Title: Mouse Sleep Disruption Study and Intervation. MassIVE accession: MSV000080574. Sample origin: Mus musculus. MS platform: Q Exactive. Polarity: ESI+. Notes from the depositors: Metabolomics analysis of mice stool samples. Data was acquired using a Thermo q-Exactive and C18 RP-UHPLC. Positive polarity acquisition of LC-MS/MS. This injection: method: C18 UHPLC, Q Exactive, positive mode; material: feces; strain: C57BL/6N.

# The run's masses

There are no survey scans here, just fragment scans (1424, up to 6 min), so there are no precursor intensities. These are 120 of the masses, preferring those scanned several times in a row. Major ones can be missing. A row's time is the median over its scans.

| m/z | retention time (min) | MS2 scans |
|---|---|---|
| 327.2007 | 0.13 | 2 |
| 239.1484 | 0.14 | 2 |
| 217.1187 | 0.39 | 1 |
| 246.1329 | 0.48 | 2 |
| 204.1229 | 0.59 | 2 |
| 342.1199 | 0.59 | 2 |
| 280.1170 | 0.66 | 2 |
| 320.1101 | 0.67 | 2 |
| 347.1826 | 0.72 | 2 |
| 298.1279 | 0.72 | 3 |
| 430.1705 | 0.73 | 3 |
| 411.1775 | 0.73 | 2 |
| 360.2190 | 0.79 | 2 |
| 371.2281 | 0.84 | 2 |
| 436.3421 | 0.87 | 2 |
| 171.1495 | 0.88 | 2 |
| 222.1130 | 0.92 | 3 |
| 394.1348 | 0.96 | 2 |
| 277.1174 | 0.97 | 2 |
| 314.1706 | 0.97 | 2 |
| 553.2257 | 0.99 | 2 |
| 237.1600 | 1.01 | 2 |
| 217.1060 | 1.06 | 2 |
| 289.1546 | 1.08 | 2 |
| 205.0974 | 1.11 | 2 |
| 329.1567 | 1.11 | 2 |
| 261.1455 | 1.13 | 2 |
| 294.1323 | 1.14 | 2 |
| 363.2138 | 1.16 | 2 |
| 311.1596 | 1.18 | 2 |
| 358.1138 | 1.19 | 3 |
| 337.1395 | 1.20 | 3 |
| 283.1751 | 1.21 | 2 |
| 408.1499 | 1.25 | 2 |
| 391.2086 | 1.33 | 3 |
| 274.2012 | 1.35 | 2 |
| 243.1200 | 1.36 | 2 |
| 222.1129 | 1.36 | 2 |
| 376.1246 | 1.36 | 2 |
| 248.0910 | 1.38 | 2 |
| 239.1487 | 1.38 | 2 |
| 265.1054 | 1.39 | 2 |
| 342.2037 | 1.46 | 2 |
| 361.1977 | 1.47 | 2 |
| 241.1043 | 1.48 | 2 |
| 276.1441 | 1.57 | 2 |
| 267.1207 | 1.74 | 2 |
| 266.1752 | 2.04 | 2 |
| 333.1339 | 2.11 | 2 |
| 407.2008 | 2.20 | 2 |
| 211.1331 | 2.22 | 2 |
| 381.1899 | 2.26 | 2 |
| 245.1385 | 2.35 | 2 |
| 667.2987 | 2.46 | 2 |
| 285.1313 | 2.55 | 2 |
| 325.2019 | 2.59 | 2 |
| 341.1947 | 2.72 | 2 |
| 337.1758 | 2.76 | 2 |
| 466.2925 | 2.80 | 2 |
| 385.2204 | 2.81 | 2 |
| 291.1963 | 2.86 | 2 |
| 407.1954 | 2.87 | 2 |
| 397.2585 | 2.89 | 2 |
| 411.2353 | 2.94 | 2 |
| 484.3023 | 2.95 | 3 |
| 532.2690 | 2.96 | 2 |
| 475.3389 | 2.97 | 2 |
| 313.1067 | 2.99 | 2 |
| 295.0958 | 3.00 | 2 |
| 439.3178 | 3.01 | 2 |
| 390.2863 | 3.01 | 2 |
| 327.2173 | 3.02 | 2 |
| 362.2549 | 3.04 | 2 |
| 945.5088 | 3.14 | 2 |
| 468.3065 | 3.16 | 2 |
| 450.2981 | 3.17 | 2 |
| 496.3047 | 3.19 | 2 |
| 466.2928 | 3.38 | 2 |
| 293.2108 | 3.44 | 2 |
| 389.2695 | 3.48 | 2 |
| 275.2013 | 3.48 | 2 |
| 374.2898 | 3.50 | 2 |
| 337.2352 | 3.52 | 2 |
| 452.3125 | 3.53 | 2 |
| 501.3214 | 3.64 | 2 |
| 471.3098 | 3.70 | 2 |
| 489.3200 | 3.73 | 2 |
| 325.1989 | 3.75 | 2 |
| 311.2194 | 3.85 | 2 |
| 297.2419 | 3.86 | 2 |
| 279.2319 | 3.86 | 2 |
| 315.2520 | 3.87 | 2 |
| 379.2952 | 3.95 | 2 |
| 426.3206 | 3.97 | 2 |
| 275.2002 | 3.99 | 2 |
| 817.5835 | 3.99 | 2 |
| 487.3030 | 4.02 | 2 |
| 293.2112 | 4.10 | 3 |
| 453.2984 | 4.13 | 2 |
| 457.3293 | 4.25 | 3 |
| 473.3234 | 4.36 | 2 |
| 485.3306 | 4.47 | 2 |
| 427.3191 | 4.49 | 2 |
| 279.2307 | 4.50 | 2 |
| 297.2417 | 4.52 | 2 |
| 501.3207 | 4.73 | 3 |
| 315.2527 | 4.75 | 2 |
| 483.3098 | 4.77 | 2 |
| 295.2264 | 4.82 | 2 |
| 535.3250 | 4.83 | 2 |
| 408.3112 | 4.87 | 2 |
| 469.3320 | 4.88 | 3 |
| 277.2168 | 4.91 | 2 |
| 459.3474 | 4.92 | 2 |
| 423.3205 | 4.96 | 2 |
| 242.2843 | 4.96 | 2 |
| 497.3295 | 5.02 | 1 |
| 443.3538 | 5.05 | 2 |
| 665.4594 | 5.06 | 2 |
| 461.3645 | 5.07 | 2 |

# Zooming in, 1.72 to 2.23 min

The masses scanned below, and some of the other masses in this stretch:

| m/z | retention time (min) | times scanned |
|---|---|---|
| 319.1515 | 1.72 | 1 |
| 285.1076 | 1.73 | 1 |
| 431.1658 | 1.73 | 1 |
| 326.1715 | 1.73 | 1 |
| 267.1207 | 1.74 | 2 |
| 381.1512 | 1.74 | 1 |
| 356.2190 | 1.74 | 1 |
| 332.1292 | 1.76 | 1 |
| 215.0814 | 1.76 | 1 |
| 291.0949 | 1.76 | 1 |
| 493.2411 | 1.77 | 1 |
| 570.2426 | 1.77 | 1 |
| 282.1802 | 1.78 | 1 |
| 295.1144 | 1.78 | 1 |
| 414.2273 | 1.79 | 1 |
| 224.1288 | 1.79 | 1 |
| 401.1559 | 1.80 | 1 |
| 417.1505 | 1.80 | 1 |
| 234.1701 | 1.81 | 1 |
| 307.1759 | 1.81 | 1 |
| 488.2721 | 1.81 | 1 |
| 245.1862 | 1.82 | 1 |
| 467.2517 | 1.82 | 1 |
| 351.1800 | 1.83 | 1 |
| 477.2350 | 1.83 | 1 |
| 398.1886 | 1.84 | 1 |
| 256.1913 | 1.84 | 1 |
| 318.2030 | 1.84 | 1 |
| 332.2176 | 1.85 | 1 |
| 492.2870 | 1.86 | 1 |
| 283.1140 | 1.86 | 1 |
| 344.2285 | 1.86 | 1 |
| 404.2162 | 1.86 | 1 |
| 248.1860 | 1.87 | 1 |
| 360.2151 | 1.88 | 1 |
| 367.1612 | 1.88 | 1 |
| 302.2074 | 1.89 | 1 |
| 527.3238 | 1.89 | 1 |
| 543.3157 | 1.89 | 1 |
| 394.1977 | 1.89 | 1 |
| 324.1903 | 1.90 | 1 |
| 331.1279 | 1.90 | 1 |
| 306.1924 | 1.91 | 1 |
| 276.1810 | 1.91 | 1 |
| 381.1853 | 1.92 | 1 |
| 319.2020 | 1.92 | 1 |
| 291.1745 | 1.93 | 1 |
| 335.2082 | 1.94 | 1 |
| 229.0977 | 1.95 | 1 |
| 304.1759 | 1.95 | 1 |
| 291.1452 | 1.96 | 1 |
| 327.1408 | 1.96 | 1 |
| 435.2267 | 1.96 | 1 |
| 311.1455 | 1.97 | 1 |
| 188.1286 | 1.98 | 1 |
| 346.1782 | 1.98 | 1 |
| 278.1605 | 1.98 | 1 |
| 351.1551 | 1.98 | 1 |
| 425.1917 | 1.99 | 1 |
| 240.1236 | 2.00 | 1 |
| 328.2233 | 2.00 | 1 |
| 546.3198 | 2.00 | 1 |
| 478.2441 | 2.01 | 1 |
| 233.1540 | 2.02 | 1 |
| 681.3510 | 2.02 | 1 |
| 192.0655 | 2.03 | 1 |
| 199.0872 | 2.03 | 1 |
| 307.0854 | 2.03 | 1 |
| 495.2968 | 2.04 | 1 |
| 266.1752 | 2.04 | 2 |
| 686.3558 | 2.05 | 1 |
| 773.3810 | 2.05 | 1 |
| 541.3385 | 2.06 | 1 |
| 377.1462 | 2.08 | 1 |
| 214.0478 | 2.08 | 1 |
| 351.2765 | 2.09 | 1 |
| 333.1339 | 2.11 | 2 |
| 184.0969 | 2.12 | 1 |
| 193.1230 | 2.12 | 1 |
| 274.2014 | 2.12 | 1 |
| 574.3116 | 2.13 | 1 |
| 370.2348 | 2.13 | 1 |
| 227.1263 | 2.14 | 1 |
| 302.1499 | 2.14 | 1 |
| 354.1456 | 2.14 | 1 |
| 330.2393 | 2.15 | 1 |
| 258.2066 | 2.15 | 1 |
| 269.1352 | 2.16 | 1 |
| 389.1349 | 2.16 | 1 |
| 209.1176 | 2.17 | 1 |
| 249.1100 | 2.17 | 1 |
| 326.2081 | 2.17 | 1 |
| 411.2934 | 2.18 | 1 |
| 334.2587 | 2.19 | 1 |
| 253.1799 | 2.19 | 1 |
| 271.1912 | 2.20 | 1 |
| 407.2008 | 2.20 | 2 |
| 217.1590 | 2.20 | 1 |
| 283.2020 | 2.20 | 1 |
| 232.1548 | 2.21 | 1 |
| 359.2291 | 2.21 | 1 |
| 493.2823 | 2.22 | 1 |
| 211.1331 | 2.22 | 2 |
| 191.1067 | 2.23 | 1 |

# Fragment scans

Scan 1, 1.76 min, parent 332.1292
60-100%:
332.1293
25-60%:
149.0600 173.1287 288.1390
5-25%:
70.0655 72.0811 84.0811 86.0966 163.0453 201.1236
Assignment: Losses from the precursor: CO2 to 288.1390. Low-mass fragments fit 86.0966 C5H12N+, 84.0811 C5H10N+, 72.0811 C4H10N+, 70.0655 C4H8N+. Formula: undetermined. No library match.

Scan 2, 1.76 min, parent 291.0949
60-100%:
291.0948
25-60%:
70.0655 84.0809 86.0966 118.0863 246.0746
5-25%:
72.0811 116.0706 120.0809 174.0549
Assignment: Ion formula probably C12H16N2NaO5+. Estimated probability 0.53.
Fragment ions: 70.0655: C4H8N+ | 72.0811: C4H10N+ | 84.0809: C5H10N+ | 86.0966: C5H12N+ | 116.0706: C5H10NO2+ | 118.0863: C5H12NO2+ | 120.0809: C8H10N+ | 174.0549: C10H8NO2+ | 246.0746: C11H13NNaO4+ loss of CH3NO | 291.0948: precursor

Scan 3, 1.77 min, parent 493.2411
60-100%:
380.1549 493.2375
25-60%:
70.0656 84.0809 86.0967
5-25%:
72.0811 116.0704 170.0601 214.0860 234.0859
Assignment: Likely formula C20H34N6O7 ([M+Na]+, ion C20H34N6NaO7+). A better scan would help confirm this. Estimated probability 0.76.
Fragment ions: 70.0656: C4H8N+ | 72.0811: C4H10N+ | 84.0809: C5H10N+ | 86.0967: C5H12N+ | 116.0704: C5H10NO2+ | 170.0601: C11H8NO+ | 214.0860: C13H12NO2+ | 234.0859: C9H13N3NaO3+ | 493.2375: precursor

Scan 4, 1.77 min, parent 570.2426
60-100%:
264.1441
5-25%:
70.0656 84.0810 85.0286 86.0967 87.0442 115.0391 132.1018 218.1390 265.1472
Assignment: Likely formula C23H39NO15 ([M+H]+, ion C23H40NO15+). Estimated probability 0.84.
Fragment ions: 70.0656: C4H8N+ | 84.0810: C5H10N+ | 85.0286: C4H5O2+ | 86.0967: C5H12N+ | 87.0442: C4H7O2+ | 115.0391: C5H7O3+ | 132.1018: C6H14NO2+ | 218.1390: C10H20NO4+ | 264.1441: C11H22NO6+

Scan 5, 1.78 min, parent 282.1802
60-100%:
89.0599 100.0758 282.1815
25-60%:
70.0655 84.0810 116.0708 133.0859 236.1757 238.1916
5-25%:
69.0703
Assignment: Likely formula C14H23N3O3 ([M+H]+, ion C14H24N3O3+). Estimated probability 0.72.
Fragment ions: 69.0703: C5H9+ | 70.0655: C4H8N+ | 84.0810: C5H10N+ | 100.0758: C5H10NO+ | 116.0708: C5H10NO2+ | 236.1757: C13H22N3O+ loss of CH2O2 | 238.1916: C13H24N3O+ loss of CO2 | 282.1815: precursor
Structure candidates for C14H23N3O3 [M+H]+, most likely first: 0.14 His-C8:0, CCCCCCCC(=O)NC(Cc1ncc[nH]1)C(=O)O | 0.86 other

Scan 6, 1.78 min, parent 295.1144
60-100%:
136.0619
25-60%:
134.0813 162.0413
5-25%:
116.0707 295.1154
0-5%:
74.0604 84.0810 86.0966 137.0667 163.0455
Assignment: Likely formula C11H14N6O4 ([M+H]+, ion C11H15N6O4+). Estimated probability 0.99.
Fragment ions: 74.0604: C3H8NO+ | 86.0966: C5H12N+ | 116.0707: C5H10NO2+ | 134.0813: C5H12NO3+ | 136.0619: C5H6N5+ | 162.0413: C6H4N5O+ | 295.1154: precursor
Structure candidates for C11H14N6O4 [M+H]+, most likely first: 0.21 COC(=O)C(NC(=O)Nc1ncnc2nc[nH]c12)C(C)O (in silico) | 0.79 other

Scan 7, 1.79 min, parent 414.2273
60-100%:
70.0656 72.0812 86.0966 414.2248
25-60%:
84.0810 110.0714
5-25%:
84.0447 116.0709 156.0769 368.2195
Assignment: Low-mass fragments fit 116.0709 C5H10NO2+, 86.0966 C5H12N+, 84.0810 C5H10N+, 84.0447 C4H6NO+, 72.0812 C4H10N+, 70.0656 C4H8N+. Formula: undetermined. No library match.

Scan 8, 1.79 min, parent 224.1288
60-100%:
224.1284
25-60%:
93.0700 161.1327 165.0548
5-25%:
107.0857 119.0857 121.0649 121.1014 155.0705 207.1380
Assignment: Ion formula probably C12H18NO3+. Estimated probability 0.78.
Fragment ions: 93.0700: C7H9+ | 107.0857: C8H11+ | 119.0857: C9H11+ | 121.0649: C8H9O+ | 155.0705: C8H11O3+ loss of C4H7N | 165.0548: C9H9O3+ loss of C3H9N | 224.1284: precursor

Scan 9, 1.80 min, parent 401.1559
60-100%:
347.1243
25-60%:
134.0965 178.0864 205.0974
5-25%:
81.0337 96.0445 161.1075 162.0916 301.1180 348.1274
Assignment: Losses from the precursor: 3 H2O to 347.1243. Formula candidates: C17H25N2O9+ 0.76. If right, neutral C17H24N2O9, [M+H]+. If C17H25N2O9+: fragments: 347.1243 C17H19N2O6+, 301.1180 C16H17N2O4+, 205.0974 C11H13N2O2+, 178.0864 C10H12NO2+, 162.0916 C10H12NO+, 161.1075 C10H13N2+, 134.0965 C9H12N+, 96.0445 C5H6NO+, 81.0337 C5H5O+. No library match.

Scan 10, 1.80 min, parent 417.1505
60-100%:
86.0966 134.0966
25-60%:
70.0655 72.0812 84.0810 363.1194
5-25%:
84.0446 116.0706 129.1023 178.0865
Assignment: Losses from the precursor: 3 H2O to 363.1194. Formula candidates: C17H25N2O10+ 0.80. If right, neutral C17H24N2O10, [M+H]+. If C17H25N2O10+: assigned product ions: 363.1194 C17H19N2O7+, 178.0865 C10H12NO2+, 134.0966 C9H12N+, 129.1023 C6H13N2O+, 116.0706 C5H10NO2+, 86.0966 C5H12N+, 84.0810 C5H10N+, 84.0446 C4H6NO+, 72.0812 C4H10N+, 70.0655 C4H8N+. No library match.

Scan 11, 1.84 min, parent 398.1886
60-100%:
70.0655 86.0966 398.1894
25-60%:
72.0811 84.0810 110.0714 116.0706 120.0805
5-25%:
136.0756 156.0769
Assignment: Formula C22H24FN3O3 ([M+H]+), rings plus double bonds: 12. No structure assigned.
Fragment ions: 70.0655: C4H8N+ | 72.0811: C4H10N+ | 84.0810: C5H10N+ | 86.0966: C5H12N+ | 110.0714: C5H8N3+ | 116.0706: C5H10NO2+ | 120.0805: C8H10N+ | 136.0756: C8H10NO+ | 156.0769: C6H10N3O2+ | 398.1894: precursor

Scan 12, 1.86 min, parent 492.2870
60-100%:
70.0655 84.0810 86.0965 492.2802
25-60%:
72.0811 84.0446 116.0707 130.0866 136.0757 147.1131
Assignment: Low-mass fragments fit 147.1131 C6H15N2O2+, 130.0866 C6H12NO2+, 116.0707 C5H10NO2+, 86.0965 C5H12N+, 84.0810 C5H10N+, 84.0446 C4H6NO+, 72.0811 C4H10N+, 70.0655 C4H8N+. Formula candidates: C29H38N3O4+ 0.11. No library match.

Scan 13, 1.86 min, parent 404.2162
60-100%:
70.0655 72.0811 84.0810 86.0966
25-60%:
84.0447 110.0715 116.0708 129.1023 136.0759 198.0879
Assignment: Low-mass fragments fit 116.0708 C5H10NO2+, 86.0966 C5H12N+, 84.0810 C5H10N+, 84.0447 C4H6NO+, 72.0811 C4H10N+, 70.0655 C4H8N+. Formula: undetermined. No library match.

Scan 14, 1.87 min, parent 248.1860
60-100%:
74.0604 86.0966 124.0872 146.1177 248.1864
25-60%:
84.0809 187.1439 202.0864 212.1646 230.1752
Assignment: Ion formula probably C12H26NO4+. Estimated probability 0.84.
Fragment ions: 74.0604: C3H8NO+ | 84.0809: C5H10N+ | 86.0966: C5H12N+ | 146.1177: C7H16NO2+ | 212.1646: C12H22NO2+ loss of 2 H2O | 230.1752: C12H24NO3+ loss of H2O | 248.1864: precursor
Structure candidates, most likely first: 0.07 Dodecanedioic acid, O=C(O)CCCCCCCCCCC(=O)O as [M+NH4]+ | 0.03 11-methoxy-11-oxoundecanoic acid, COC(=O)CCCCCCCCCC(=O)O as [M+NH4]+ | 0.03 5-amino-3,4-dihydroxy-7-methyl-2-propan-2-yloctanoic acid, CC(C)CC(N)C(O)C(O)C(C(=O)O)C(C)C as [M+H]+ | 0.87 other

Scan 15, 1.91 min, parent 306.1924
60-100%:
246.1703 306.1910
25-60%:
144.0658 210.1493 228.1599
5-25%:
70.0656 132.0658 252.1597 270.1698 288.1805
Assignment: Likely formula C14H27NO6 ([M+H]+, ion C14H28NO6+). Estimated probability 0.95.
Fragment ions: 70.0656: C4H8N+ | 132.0658: C5H10NO3+ | 144.0658: C6H10NO3+ | 210.1493: C12H20NO2+ | 228.1599: C12H22NO3+ loss of C2H6O3 | 246.1703: C12H24NO4+ loss of C2H4O2 | 252.1597: C14H22NO3+ loss of 3 H2O | 270.1698: C14H24NO4+ loss of 2 H2O | 288.1805: C14H26NO5+ loss of H2O | 306.1910: precursor

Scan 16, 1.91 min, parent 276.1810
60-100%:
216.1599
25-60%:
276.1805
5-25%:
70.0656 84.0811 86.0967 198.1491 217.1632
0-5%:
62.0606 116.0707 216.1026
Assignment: Likely formula C13H25NO5 ([M+H]+, ion C13H26NO5+). Estimated probability 0.92.
Fragment ions: 70.0656: C4H8N+ | 84.0811: C5H10N+ | 86.0967: C5H12N+ | 198.1491: C11H20NO2+ loss of C2H6O3 | 216.1599: C11H22NO3+ loss of C2H4O2 | 276.1805: precursor

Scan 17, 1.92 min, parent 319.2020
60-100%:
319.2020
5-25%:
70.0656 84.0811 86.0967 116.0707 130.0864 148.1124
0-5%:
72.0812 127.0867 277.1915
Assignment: Ion formula probably C18H27N2O3+. Estimated probability 0.50.
Fragment ions: 70.0656: C4H8N+ | 72.0812: C4H10N+ | 84.0811: C5H10N+ | 86.0967: C5H12N+ | 116.0707: C5H10NO2+ | 127.0867: C6H11N2O+ | 130.0864: C6H12NO2+ | 148.1124: C10H14N+ | 277.1915: C16H25N2O2+ loss of C2H2O | 319.2020: precursor

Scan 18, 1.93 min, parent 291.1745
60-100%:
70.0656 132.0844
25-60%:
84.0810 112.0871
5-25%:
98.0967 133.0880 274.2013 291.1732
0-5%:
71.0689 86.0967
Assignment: Likely formula C13H26N2O3S ([M+H]+, ion C13H27N2O3S+). Estimated probability 0.96. Class: Carboxylic acids and derivatives.
Fragment ions: 70.0656: C4H8N+ | 84.0810: C5H10N+ | 98.0967: C6H12N+ | 132.0844: C6H14NS+ | 291.1732: precursor

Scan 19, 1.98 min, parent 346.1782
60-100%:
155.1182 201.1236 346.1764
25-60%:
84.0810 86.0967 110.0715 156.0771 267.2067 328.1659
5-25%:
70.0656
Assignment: Ion formula probably C18H24N3O4+. Estimated probability 0.70.
Fragment ions: 70.0656: C4H8N+ | 84.0810: C5H10N+ | 86.0967: C5H12N+ | 110.0715: C5H8N3+ | 155.1182: C8H15N2O+ | 156.0771: C6H10N3O2+ | 201.1236: C9H17N2O3+ | 328.1659: C18H22N3O3+ loss of H2O | 346.1764: precursor
Structure candidates for C18H23N3O4 [M+H]+, most likely first: 0.16 CC(=O)NC(CCCCNCC(=O)c1c[nH]c2ccccc12)C(=O)O (in silico) | 0.84 other

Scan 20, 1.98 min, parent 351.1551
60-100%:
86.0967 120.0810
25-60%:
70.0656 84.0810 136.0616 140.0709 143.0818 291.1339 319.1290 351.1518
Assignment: Ion formula probably C17H23N2O6+. Estimated probability 0.78.
Fragment ions: 70.0656: C4H8N+ | 84.0810: C5H10N+ | 86.0967: C5H12N+ | 120.0810: C8H10N+ | 140.0709: C7H10NO2+ | 143.0818: C6H11N2O2+ | 291.1339: C15H19N2O4+ loss of C2H4O2 | 319.1290: C16H19N2O5+ loss of CH4O | 351.1518: precursor

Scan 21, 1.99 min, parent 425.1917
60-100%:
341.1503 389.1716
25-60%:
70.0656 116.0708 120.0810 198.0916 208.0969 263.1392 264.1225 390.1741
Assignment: Likely formula C20H28N2O8 ([M+H]+, ion C20H29N2O8+). Estimated probability 0.93. Class: Carboxylic acids and derivatives.
Fragment ions: 70.0656: C4H8N+ | 116.0708: C5H10NO2+ | 120.0810: C8H10N+ | 198.0916: C13H12NO+ | 208.0969: C11H14NO3+ | 263.1392: C14H19N2O3+ | 264.1225: C14H18NO4+ | 341.1503: C19H21N2O4+ | 389.1716: C20H25N2O6+ loss of 2 H2O
Structure candidates for C20H28N2O8 [M+H]+, most likely first: 0.13 O=C(CNC(Cc1ccccc1)C(=O)N1CCCC1C(=O)O)C(O)C(O)C(O)CO (in silico) | 0.04 O=C(O)C1CCCN1C(=O)C(Cc1ccccc1)NCC1(O)OC(CO)C(O)C1O (in silico) | 0.83 other

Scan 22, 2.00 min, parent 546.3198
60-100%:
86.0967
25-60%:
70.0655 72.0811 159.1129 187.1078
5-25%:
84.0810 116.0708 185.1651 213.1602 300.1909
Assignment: Low-mass fragments fit 116.0708 C5H10NO2+, 86.0967 C5H12N+, 84.0810 C5H10N+, 72.0811 C4H10N+, 70.0655 C4H8N+. Formula: undetermined. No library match.

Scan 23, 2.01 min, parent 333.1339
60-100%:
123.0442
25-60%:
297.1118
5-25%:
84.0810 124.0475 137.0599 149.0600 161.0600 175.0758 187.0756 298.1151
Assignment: Likely formula C18H20O6 ([M+H]+, ion C18H21O6+). Estimated probability 0.98.
Fragment ions: 123.0442: C7H7O2+ | 137.0599: C8H9O2+ | 149.0600: C9H9O2+ | 161.0600: C10H9O2+ | 175.0758: C11H11O2+ | 187.0756: C12H11O2+ | 297.1118: C18H17O4+ loss of 2 H2O

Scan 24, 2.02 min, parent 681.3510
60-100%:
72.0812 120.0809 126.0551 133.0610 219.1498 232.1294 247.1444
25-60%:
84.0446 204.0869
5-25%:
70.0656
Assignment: Likely formula C31H48N6O11 ([M+H]+, ion C31H49N6O11+). Estimated probability 0.98. Class: Carboxylic acids and derivatives.
Fragment ions: 70.0656: C4H8N+ | 72.0812: C4H10N+ | 84.0446: C4H6NO+ | 120.0809: C8H10N+ | 126.0551: C6H8NO2+ | 133.0610: C4H9N2O3+ | 204.0869: C8H14NO5+ | 219.1498: C13H19N2O+ | 232.1294: C9H18N3O4+ | 247.1444: C14H19N2O2+
Structure candidates for C31H48N6O11 [M+H]+, most likely first: 0.22 CC(=O)NC1C(NC(=O)CC(NC(=O)C(NC(=O)C(NC(=O)C(N)Cc2ccccc2)C(C)C)C(C)C)C(=O)O)OC(CO)C(O)C1O (in silico) | 0.78 other

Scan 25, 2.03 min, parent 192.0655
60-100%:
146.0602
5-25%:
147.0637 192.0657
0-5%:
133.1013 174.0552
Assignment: Tentatively 5-hydroxyindole-3-acetic acid, O=C(O)Cc1c[nH]c2ccc(O)cc12 (C10H9NO3, [M+H]+). Estimated probability 0.56. Class: Indoles and derivatives.
Fragment ions: 146.0602: C9H8NO+ loss of CH2O2 | 192.0657: precursor
Structure candidates for C10H9NO3 [M+H]+, most likely first: 0.56 5-hydroxyindole-3-acetic acid, O=C(O)Cc1c[nH]c2ccc(O)cc12 | 0.07 (2-oxo-2,3-dihydro-1H-indol-3-yl)acetic acid, O=C(O)CC1C(O)=Nc2ccccc21 | 0.37 other

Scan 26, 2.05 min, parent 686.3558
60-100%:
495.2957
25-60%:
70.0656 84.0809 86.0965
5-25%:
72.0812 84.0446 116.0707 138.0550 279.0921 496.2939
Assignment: Low-mass fragments fit 116.0707 C5H10NO2+, 86.0965 C5H12N+, 84.0809 C5H10N+, 84.0446 C4H6NO+, 72.0812 C4H10N+, 70.0656 C4H8N+. Formula: undetermined. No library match.

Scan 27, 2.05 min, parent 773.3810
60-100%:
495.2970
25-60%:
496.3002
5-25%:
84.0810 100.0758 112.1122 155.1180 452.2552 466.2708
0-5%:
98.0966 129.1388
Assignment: Low-mass fragments fit 112.1122 C7H14N+, 84.0810 C5H10N+. Formula: undetermined. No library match.

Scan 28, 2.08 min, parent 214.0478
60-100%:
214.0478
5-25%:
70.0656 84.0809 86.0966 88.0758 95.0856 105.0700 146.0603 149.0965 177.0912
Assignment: Comes out with scan 25, and the two masses fit one molecule, C10H9NO3, as [M+H]+ there and [M+Na]+ here. That would make the ion C10H9NNaO3+.

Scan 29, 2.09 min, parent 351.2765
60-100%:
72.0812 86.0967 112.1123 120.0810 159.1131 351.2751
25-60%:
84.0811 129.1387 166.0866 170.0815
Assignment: Ion formula probably C19H35N4O2+. A better scan would help confirm this. Estimated probability 0.73.
Fragment ions: 72.0812: C4H10N+ | 84.0811: C5H10N+ | 86.0967: C5H12N+ | 112.1123: C7H14N+ | 120.0810: C8H10N+ | 129.1387: C7H17N2+ | 159.1131: C7H15N2O2+ | 166.0866: C9H12NO2+ | 351.2751: precursor
Structure candidates for C19H34N4O2 [M+H]+, most likely first: 0.29 NCCCNCCCCNCCCNC(=O)CCc1ccc(O)cc1 | 0.04 NCCCNCCCCNCCCNC(=O)CCc1ccccc1O | 0.03 NCCCNCCCCNCCCNC(=O)CCc1cccc(O)c1 | 0.64 other

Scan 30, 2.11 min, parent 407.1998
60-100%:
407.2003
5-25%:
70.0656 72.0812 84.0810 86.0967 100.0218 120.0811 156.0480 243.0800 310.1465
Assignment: Formula candidates: C21H31N2O4S+ 0.65. If C21H31N2O4S+: fragments: 310.1465 C16H24NO3S+, 243.0800 C10H15N2O3S+, 156.0480 C7H10NOS+, 120.0811 C8H10N+, 100.0218 C4H6NS+, 86.0967 C5H12N+, 84.0810 C5H10N+, 72.0812 C4H10N+, 70.0656 C4H8N+. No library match.

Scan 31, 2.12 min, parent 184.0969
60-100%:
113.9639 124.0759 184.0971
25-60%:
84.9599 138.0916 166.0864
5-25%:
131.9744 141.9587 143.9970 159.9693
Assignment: Ion formula probably C9H14NO3+. This ion alone may not settle the call.

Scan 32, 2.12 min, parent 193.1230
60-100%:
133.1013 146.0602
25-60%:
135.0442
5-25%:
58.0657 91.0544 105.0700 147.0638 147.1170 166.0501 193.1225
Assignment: The ion is C12H17O2+. Estimated probability 0.99.
Fragment ions: 91.0544: C7H7+ | 105.0700: C8H9+ loss of C4H8O2 | 135.0442: C8H7O2+ loss of C4H10 | 147.1170: C11H15+ loss of CH2O2 | 193.1225: precursor

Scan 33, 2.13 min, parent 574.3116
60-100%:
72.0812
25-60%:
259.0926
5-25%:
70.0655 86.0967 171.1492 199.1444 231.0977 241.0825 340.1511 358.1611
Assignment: Low-mass fragments fit 86.0967 C5H12N+, 72.0812 C4H10N+, 70.0655 C4H8N+. Formula: undetermined. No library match.

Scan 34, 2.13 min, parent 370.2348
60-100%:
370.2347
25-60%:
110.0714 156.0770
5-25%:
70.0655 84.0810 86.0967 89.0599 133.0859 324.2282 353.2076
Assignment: Ion formula probably C18H32N3O5+. A better scan would help confirm this. Estimated probability 0.72.
Fragment ions: 70.0655: C4H8N+ | 84.0810: C5H10N+ | 86.0967: C5H12N+ | 110.0714: C5H8N3+ | 156.0770: C6H10N3O2+ | 324.2282: C17H30N3O3+ loss of CH2O2 | 353.2076: C18H29N2O5+ loss of NH3 | 370.2347: precursor

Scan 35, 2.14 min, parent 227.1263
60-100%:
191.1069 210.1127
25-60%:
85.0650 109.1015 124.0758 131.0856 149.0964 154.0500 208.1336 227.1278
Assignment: Low-mass fragments fit 109.1015 C8H13+. Formula: undetermined. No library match.

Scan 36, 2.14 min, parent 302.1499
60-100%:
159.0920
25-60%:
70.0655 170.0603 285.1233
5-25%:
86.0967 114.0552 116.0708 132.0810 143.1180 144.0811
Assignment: [M+H]+ of C16H19N3O3; probably trp-pro, NC(Cc1c[nH]c2ccccc12)C(=O)N1CCCC1C(=O)O or a near isomer. Estimated probability 0.81. Class: Carboxylic acids and derivatives.
Fragment ions: 70.0655: C4H8N+ | 86.0967: C5H12N+ | 114.0552: C5H8NO2+ | 116.0708: C5H10NO2+ | 132.0810: C9H10N+ | 143.1180: C7H15N2O+ | 144.0811: C10H10N+ | 159.0920: C10H11N2+ | 170.0603: C11H8NO+ | 285.1233: C16H17N2O3+ loss of NH3

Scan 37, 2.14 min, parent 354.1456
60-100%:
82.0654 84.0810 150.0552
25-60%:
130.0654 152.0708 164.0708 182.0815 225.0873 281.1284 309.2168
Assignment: Tentatively Cc1ncc(CO)c(C2NC(C(=O)O)Cc3c2[nH]c2ccccc32)c1O (C19H19N3O4, [M+H]+). Estimated probability 0.53.
Fragment ions: 82.0654: C5H8N+ | 84.0810: C5H10N+ | 130.0654: C9H8N+ | 150.0552: C8H8NO2+ | 152.0708: C8H10NO2+ | 164.0708: C9H10NO2+ | 182.0815: C9H12NO3+ | 225.0873: C10H13N2O4+ | 281.1284: C17H17N2O2+ loss of C2H3NO2
Structure candidates for C19H19N3O4 [M+H]+, most likely first: 0.53 Cc1ncc(CO)c(C2NC(C(=O)O)Cc3c2[nH]c2ccccc32)c1O | 0.47 other

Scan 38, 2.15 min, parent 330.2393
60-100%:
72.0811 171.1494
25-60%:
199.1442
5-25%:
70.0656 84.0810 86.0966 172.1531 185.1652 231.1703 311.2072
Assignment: Likely formula C16H31N3O4 ([M+H]+, ion C16H32N3O4+). Estimated probability 0.97.
Fragment ions: 70.0656: C4H8N+ | 72.0811: C4H10N+ | 84.0810: C5H10N+ | 86.0966: C5H12N+ | 171.1494: C9H19N2O+ | 185.1652: C10H21N2O+ | 199.1442: C10H19N2O2+ | 231.1703: C11H23N2O3+ loss of C5H9NO
Structure candidates for C16H31N3O4 [M+H]+, most likely first: 0.29 Val-Val-Leu, CC(C)CC(NC(=O)C(NC(=O)C(N)C(C)C)C(C)C)C(=O)O | 0.18 Val-Val-Ile, CCC(C)C(NC(=O)C(NC(=O)C(N)C(C)C)C(C)C)C(=O)O | 0.53 other

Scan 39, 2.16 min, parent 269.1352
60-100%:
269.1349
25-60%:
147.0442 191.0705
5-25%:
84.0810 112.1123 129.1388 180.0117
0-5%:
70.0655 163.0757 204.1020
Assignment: Low-mass fragments fit 70.0655 C4H8N+. Formula: undetermined. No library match.

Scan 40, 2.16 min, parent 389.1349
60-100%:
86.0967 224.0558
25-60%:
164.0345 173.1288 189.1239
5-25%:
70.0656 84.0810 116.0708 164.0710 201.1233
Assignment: Formula candidates: C19H21N2O7+ 0.56. If right, neutral C19H20N2O7, [M+H]+. If C19H21N2O7+: peaks explained: 224.0558 C10H10NO5+, 164.0710 C9H10NO2+, 164.0345 C8H6NO3+, 116.0708 C5H10NO2+, 86.0967 C5H12N+, 84.0810 C5H10N+, 70.0656 C4H8N+. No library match.

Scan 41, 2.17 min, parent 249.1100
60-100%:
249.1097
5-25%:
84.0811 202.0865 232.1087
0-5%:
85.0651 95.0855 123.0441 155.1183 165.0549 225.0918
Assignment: Low-mass fragments fit 155.1183 C8H15N2O+, 95.0855 C7H11+, 85.0651 C5H9O+, 84.0811 C5H10N+. Formula: undetermined. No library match.

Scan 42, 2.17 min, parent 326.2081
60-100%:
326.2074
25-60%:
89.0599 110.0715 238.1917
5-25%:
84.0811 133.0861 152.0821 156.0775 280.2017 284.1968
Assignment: Likely formula C16H27N3O4 ([M+H]+, ion C16H28N3O4+). Estimated probability 0.94.
Fragment ions: 84.0811: C5H10N+ | 110.0715: C5H8N3+ | 152.0821: C7H10N3O+ | 156.0775: C6H10N3O2+ | 238.1917: C13H24N3O+ loss of C3H4O3 | 280.2017: C15H26N3O2+ loss of CH2O2 | 284.1968: C14H26N3O3+ loss of C2H2O | 326.2074: precursor

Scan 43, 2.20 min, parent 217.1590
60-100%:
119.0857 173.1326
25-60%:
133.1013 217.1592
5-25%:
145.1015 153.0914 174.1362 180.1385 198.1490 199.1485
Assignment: The ion is C15H21O+. Estimated probability 1.00.
Fragment ions: 119.0857: C9H11+ loss of C6H10O | 145.1015: C11H13+ loss of C4H8O | 173.1326: C13H17+ loss of C2H4O | 199.1485: C15H19+ loss of H2O | 217.1592: precursor

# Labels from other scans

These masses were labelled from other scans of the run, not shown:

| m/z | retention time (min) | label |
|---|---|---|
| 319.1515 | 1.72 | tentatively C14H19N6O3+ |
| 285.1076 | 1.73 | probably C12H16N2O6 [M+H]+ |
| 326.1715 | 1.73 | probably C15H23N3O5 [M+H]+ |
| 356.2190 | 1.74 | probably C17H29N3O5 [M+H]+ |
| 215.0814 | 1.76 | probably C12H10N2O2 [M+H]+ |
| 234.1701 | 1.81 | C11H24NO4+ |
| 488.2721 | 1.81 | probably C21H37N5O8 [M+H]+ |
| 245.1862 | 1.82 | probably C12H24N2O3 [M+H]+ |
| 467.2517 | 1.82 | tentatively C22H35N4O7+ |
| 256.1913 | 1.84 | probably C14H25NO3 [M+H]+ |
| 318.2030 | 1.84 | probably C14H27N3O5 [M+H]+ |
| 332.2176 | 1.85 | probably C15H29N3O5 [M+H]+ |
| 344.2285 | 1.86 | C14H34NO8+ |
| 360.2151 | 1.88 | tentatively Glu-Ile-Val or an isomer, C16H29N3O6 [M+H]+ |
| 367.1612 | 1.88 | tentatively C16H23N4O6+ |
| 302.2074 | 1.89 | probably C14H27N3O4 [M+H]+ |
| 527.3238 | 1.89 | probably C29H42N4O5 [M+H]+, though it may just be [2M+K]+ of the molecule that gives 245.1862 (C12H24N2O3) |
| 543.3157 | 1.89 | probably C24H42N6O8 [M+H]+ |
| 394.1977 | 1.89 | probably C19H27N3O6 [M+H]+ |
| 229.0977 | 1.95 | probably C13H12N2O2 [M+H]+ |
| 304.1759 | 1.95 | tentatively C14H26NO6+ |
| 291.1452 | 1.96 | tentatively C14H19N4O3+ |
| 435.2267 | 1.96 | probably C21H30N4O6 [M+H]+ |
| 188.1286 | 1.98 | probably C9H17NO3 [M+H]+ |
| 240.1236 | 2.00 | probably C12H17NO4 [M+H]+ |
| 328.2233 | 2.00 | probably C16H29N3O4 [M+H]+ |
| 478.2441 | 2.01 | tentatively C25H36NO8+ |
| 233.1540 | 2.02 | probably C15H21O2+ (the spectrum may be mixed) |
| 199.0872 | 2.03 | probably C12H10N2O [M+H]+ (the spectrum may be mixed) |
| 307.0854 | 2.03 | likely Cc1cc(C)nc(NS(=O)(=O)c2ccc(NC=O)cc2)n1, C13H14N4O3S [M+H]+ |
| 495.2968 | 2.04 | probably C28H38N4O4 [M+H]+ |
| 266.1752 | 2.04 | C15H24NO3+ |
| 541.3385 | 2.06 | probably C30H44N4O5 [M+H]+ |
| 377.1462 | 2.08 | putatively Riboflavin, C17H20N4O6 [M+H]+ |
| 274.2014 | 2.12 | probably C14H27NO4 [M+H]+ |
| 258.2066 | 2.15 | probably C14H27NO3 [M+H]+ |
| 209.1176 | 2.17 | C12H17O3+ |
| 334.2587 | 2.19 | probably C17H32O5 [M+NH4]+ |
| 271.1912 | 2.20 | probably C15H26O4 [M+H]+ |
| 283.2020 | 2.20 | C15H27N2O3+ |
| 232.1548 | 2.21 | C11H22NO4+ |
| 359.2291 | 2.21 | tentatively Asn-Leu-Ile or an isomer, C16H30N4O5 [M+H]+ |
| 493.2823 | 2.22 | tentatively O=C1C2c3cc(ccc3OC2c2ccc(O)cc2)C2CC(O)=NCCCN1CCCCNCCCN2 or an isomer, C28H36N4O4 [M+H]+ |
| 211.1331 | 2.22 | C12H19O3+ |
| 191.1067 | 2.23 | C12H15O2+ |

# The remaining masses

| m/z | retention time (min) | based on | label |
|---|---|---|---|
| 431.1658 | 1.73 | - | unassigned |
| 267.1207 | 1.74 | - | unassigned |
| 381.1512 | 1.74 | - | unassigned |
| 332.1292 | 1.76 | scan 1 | unassigned |
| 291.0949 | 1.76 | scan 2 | tentatively C12H16N2NaO5+ |
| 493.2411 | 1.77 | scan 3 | probably C20H34N6O7 [M+Na]+ |
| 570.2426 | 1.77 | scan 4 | probably C23H39NO15 [M+H]+ |
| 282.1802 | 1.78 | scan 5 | probably C14H23N3O3 [M+H]+ |
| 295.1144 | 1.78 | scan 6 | probably C11H14N6O4 [M+H]+ |
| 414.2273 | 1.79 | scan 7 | unassigned |
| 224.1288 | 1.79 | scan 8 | tentatively C12H18NO3+ |
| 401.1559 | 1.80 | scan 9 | unassigned |
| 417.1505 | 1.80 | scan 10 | unassigned |
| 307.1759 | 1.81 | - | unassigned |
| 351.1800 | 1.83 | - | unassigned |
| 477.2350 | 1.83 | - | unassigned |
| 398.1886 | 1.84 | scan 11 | probably C22H24FN3O3 [M+H]+ |
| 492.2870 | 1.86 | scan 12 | unassigned |
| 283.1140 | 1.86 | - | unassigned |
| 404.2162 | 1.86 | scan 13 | unassigned |
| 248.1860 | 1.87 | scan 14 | tentatively C12H26NO4+ |
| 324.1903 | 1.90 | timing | probably [M+Na]+ of the molecule that gives 302.2074 (C14H27N3O4) |
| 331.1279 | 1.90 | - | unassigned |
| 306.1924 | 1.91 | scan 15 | probably C14H27NO6 [M+H]+ |
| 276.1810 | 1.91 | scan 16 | probably C13H25NO5 [M+H]+ |
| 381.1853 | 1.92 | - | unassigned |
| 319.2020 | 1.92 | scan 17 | tentatively C18H27N2O3+ |
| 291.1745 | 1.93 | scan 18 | probably C13H26N2O3S [M+H]+ |
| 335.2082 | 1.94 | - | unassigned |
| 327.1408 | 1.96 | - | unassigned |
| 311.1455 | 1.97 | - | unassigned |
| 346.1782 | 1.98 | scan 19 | tentatively C18H24N3O4+ |
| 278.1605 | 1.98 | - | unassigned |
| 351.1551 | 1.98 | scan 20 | tentatively C17H23N2O6+ |
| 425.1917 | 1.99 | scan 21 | probably C20H28N2O8 [M+H]+ |
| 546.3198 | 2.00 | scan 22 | unassigned |
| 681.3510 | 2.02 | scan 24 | probably C31H48N6O11 [M+H]+ |
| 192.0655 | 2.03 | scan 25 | tentatively 5-hydroxyindole-3-acetic acid, C10H9NO3 [M+H]+ |
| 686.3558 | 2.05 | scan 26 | unassigned |
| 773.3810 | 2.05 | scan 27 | unassigned |
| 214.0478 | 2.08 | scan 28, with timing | probably [M+Na]+ of the molecule that gives 192.0655 (tentatively 5-hydroxyindole-3-acetic acid) |
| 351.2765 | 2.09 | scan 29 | tentatively C19H35N4O2+ |
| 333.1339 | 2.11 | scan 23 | probably C18H20O6 [M+H]+ |
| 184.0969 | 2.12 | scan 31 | tentatively C9H14NO3+ |
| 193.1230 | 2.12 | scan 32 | C12H17O2+ |
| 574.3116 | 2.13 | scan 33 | unassigned |
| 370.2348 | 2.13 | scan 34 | tentatively C18H32N3O5+ |
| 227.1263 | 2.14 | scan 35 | unassigned |
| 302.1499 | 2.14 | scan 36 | likely trp-pro or an isomer, C16H19N3O3 [M+H]+ |
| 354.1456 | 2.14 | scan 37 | tentatively Cc1ncc(CO)c(C2NC(C(=O)O)Cc3c2[nH]c2ccccc32)c1O, C19H19N3O4 [M+H]+ |
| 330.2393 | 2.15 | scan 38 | probably C16H31N3O4 [M+H]+ |
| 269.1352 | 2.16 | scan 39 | unassigned |
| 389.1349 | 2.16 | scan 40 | unassigned |
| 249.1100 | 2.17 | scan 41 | unassigned |
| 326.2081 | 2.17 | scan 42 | probably C16H27N3O4 [M+H]+ |
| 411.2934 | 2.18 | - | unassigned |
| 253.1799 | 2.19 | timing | probably [M+H-H2O]+ of the molecule that gives 271.1912 (C15H26O4) |
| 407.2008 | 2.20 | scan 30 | unassigned |
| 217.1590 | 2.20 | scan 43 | C15H21O+ |

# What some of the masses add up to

- At 1.89 min, 2 masses probably come from one molecule, C14H27N3O4: 302.2074 [M+H]+ and 324.1903 [M+Na]+.
- At 2.03 min, 2 masses probably come from one molecule, tentatively 5-hydroxyindole-3-acetic acid (C10H9NO3): 192.0655 [M+H]+ and 214.0478 [M+Na]+.
- At 2.20 min, 2 masses probably come from one molecule, C15H26O4: 271.1912 [M+H]+ and 253.1799 [M+H-H2O]+.